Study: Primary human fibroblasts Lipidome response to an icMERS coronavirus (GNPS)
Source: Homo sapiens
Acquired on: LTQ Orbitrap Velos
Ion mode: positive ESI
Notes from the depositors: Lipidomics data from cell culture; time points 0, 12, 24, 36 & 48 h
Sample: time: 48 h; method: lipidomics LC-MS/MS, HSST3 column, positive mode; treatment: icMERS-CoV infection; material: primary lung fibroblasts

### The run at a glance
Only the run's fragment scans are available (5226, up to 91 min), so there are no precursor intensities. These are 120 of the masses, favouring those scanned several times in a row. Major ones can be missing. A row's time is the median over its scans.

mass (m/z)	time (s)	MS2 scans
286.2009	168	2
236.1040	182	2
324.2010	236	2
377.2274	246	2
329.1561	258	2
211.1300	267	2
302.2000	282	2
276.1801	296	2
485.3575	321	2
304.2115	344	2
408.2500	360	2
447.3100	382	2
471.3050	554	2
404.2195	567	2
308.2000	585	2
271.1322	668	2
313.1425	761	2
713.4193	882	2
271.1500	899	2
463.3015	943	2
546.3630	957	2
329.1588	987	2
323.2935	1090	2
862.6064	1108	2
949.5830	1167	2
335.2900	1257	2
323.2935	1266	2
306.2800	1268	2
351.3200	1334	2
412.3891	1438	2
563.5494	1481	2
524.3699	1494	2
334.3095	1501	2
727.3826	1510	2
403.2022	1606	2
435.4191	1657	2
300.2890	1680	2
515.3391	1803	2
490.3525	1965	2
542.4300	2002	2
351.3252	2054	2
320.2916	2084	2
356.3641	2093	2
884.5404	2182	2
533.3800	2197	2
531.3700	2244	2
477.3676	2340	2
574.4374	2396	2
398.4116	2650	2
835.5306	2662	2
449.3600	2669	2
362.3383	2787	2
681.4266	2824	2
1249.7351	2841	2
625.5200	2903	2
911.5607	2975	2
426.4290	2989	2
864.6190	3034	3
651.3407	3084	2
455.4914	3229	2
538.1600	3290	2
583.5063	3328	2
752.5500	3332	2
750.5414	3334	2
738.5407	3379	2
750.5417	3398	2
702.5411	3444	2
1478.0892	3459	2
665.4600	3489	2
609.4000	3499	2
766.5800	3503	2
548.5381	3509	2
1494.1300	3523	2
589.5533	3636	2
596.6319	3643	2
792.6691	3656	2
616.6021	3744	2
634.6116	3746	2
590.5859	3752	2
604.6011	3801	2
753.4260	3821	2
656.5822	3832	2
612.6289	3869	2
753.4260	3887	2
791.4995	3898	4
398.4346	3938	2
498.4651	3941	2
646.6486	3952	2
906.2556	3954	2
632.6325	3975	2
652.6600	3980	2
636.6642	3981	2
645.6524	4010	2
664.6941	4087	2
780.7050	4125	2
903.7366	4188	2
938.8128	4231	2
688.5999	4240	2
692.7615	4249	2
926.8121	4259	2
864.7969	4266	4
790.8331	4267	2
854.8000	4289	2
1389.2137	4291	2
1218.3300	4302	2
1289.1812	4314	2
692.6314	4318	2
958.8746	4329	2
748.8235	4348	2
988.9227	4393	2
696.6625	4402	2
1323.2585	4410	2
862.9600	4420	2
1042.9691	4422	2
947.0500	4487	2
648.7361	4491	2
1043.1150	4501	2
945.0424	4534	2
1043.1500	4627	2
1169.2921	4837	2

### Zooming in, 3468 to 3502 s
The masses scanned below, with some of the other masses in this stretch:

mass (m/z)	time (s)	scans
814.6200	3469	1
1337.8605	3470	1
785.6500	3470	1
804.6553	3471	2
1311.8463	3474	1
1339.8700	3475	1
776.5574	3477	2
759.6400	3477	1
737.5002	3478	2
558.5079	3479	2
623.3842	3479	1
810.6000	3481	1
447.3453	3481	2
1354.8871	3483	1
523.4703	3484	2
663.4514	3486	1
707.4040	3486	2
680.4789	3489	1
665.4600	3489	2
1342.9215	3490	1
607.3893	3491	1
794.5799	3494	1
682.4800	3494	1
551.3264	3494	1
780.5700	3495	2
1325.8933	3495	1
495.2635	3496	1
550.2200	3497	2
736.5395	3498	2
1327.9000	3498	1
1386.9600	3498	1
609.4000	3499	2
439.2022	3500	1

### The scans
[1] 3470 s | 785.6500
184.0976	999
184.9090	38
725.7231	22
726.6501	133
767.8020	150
Probably SM 40:2;O2, C45H89N2O6P, as [M+H]+. Estimated probability 0.86.
Annotated peaks:
- 184.0976 C9H14NO3+
- 726.6501 C44H89NO4P+

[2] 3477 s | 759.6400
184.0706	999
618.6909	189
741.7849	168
Ion formula probably C43H88N2O6P+. A better scan would help confirm this.

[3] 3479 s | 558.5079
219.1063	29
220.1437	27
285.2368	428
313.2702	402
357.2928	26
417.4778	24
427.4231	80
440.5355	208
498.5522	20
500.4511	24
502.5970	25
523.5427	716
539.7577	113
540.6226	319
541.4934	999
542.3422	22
Ion formula probably C33H68NO5+. Some main peaks are unassigned, so the spectrum may be mixed.

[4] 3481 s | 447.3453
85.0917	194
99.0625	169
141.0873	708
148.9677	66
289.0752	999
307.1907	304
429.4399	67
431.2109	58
Ion formula probably C28H47O4+. A better scan would help confirm this. Some main peaks are unassigned, so the spectrum may be mixed.

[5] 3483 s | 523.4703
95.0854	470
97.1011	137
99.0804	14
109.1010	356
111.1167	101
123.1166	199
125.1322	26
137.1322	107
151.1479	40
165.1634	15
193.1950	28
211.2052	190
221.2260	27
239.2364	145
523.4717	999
Ion formula probably C33H63O4+.
Annotated peaks:
- 95.0854 C7H11+
- 97.1011 C7H13+
- 109.1010 C8H13+
- 111.1167 C8H15+
- 123.1166 C9H15+
- 125.1322 C9H17+
- 137.1322 C10H17+
- 151.1479 C11H19+
- 193.1950 C14H25+
- 211.2052 C14H27O+
- 221.2260 C16H29+
- 239.2364 C16H31O+
- 523.4717 C33H63O4+ precursor

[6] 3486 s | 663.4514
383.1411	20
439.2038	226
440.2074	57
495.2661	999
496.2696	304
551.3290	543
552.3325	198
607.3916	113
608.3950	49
Likely Tris(2,4-di-tert-butylphenyl)phosphate, CC(C)(C)c1ccc(OP(=O)(Oc2ccc(C(C)(C)C)cc2C(C)(C)C)Oc2ccc(C(C)(C)C)cc2C(C)(C)C)c(C(C)(C)C)c1 or a close isomer (C42H63O4P, [M+H]+). Estimated probability 0.76.
Chance of each structure for C42H63O4P [M+H]+:
- Tris(2,4-di-tert-butylphenyl)phosphate, CC(C)(C)c1ccc(OP(=O)(Oc2ccc(C(C)(C)C)cc2C(C)(C)C)Oc2ccc(C(C)(C)C)cc2C(C)(C)C)c(C(C)(C)C)c1: 47%
- not listed: 53%
Annotated peaks:
- 439.2038 C26H32O4P+
- 495.2661 C30H40O4P+
- 551.3290 C34H48O4P+
- 607.3916 C38H56O4P+

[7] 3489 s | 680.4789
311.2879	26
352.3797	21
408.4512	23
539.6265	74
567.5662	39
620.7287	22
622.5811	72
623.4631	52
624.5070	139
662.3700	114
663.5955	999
Ion formula probably C42H67NO4P+. Another ion of the same compound would help confirm this. Some main peaks are unassigned, so the spectrum may be mixed.

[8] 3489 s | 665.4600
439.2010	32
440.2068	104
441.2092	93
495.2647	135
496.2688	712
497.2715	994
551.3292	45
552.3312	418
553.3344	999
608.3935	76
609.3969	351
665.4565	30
Ion formula probably C42H64O4P+. What was isolated is the M+2 isotope of that ion.

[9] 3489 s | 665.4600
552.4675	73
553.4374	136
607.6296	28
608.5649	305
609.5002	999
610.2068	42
Ion formula probably C42H64O4P+. What was isolated is the M+2 isotope of that ion.

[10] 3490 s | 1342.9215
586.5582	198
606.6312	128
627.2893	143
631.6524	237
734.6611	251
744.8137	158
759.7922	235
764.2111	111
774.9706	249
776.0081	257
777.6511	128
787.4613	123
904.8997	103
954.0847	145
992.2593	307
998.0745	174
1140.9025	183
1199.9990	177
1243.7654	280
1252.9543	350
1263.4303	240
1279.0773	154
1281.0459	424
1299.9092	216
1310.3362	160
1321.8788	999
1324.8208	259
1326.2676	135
Composition C84H130NO8P2+; not identified further. Another ion of the same compound would help confirm this. Some main peaks are unassigned, so the spectrum may be mixed.

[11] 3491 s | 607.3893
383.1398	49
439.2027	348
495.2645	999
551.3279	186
Likely formula C38H55O4P ([M+H]+, ion C38H56O4P+). Estimated probability 0.88.
Chance of each structure for C38H55O4P [M+H]+:
- CC(C)(C)c1ccc(OP(=O)(Oc2ccc(C(C)(C)C)cc2C(C)(C)C)Oc2ccc(C(C)(C)C)cc2C(C)(C)C)cc1 (in silico): 16%
- (2-tert-butylphenyl) bis(2,4-ditert-butylphenyl) phosphate, CC(C)(C)c1ccc(OP(=O)(Oc2ccccc2C(C)(C)C)Oc2ccc(C(C)(C)C)cc2C(C)(C)C)c(C(C)(C)C)c1: 4%
- not listed: 80%
Annotated peaks:
- 383.1398 C22H24O4P+
- 439.2027 C26H32O4P+
- 495.2645 C30H40O4P+
- 551.3279 C34H48O4P+

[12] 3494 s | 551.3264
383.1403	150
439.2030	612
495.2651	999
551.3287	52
Tentatively bis(2,4-ditert-butylphenyl) phenyl phosphate, CC(C)(C)c1ccc(OP(=O)(Oc2ccccc2)Oc2ccc(C(C)(C)C)cc2C(C)(C)C)c(C(C)(C)C)c1 or a related isomer (C34H47O4P, [M+H]+). Estimated probability 0.52.
Chance of each structure for C34H47O4P [M+H]+:
- bis(2,4-ditert-butylphenyl) phenyl phosphate, CC(C)(C)c1ccc(OP(=O)(Oc2ccccc2)Oc2ccc(C(C)(C)C)cc2C(C)(C)C)c(C(C)(C)C)c1: 35%
- not listed: 65%
Annotated peaks:
- 383.1403 C22H24O4P+
- 439.2030 C26H32O4P+
- 495.2651 C30H40O4P+
- 551.3287 C34H48O4P+ precursor

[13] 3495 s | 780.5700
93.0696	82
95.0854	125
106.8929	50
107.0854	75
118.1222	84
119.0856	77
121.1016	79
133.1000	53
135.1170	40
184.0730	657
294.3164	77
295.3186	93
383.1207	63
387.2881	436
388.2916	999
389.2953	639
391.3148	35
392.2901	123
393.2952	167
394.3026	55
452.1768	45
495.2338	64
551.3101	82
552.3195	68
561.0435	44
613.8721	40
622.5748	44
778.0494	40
Fragments with one fitting formula: 121.1016 C9H13+, 119.0856 C9H11+, 118.1222 C6H16NO+, 107.0854 C8H11+, 95.0854 C7H11+, 93.0696 C7H9+.

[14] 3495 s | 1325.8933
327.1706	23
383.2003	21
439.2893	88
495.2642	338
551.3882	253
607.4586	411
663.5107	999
Composition C84H127O8P2+; not identified further. Another ion of the same compound would help confirm this. Some main peaks are unassigned, so the spectrum may be mixed.

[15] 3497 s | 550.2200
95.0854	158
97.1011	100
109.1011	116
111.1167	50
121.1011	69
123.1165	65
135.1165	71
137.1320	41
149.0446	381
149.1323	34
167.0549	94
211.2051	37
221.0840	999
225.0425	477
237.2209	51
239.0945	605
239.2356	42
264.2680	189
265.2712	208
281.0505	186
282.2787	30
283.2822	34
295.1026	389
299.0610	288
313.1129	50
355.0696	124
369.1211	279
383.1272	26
Fragments with one fitting formula: 135.1165 C10H15+, 123.1165 C9H15+, 121.1011 C9H13+, 111.1167 C8H15+, 109.1011 C8H13+, 97.1011 C7H13+, 95.0854 C7H11+.

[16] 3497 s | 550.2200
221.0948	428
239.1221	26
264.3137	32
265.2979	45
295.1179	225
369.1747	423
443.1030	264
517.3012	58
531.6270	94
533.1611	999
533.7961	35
Likely siloxane background ion. A better scan would help confirm this. Estimated probability 0.93.

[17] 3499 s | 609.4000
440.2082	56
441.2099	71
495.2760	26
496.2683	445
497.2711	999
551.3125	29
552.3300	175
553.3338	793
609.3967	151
Tentative formulas, best first: C34H57O9+ 0.18.

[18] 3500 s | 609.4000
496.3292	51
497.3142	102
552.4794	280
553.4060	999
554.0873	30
Ion formula probably C38H56O4P+. What was isolated is the M+2 isotope of that ion.

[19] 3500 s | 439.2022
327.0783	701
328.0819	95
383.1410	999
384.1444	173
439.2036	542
Likely formula C26H31O4P ([M+H]+, ion C26H32O4P+). Estimated probability 0.78.
Annotated peaks:
- 327.0783 C18H16O4P+
- 383.1410 C22H24O4P+
- 439.2036 C26H32O4P+ precursor

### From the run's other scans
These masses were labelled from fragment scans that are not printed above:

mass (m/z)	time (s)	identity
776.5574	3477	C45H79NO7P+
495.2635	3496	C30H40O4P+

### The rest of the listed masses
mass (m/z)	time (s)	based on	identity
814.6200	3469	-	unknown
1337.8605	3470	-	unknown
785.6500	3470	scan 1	likely SM 40:2;O2, C45H89N2O6P [M+H]+
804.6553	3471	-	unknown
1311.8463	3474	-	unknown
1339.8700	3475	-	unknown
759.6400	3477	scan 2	tentatively C43H88N2O6P+
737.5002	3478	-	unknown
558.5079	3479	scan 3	tentatively C33H68NO5+ (the spectrum may be mixed)
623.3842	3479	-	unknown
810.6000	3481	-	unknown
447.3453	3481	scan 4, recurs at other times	tentatively C28H47O4+ (the spectrum may be mixed) (perhaps background, or a peak's tail)
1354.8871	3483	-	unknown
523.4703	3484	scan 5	tentatively C33H63O4+
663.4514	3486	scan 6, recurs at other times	likely Tris(2,4-di-tert-butylphenyl)phosphate or an isomer, C42H63O4P [M+H]+, usually a lab contaminant (perhaps background, or a peak's tail)
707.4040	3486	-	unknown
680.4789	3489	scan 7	tentatively C42H67NO4P+ (the spectrum may be mixed)
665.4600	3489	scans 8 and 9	perhaps an isotope peak of C42H64O4P+
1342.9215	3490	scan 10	probably C84H130NO8P2+ (the spectrum may be mixed)
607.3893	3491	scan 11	probably C38H55O4P [M+H]+
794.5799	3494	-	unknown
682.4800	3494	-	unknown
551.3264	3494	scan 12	tentatively bis(2,4-ditert-butylphenyl) phenyl phosphate or an isomer, C34H47O4P [M+H]+, usually a lab contaminant
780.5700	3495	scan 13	unknown
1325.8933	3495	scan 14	probably C84H127O8P2+ (the spectrum may be mixed)
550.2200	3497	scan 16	probably a siloxane background ion
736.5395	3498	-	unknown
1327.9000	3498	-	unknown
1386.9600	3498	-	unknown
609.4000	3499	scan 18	perhaps an isotope peak of C38H56O4P+
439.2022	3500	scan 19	probably C26H31O4P [M+H]+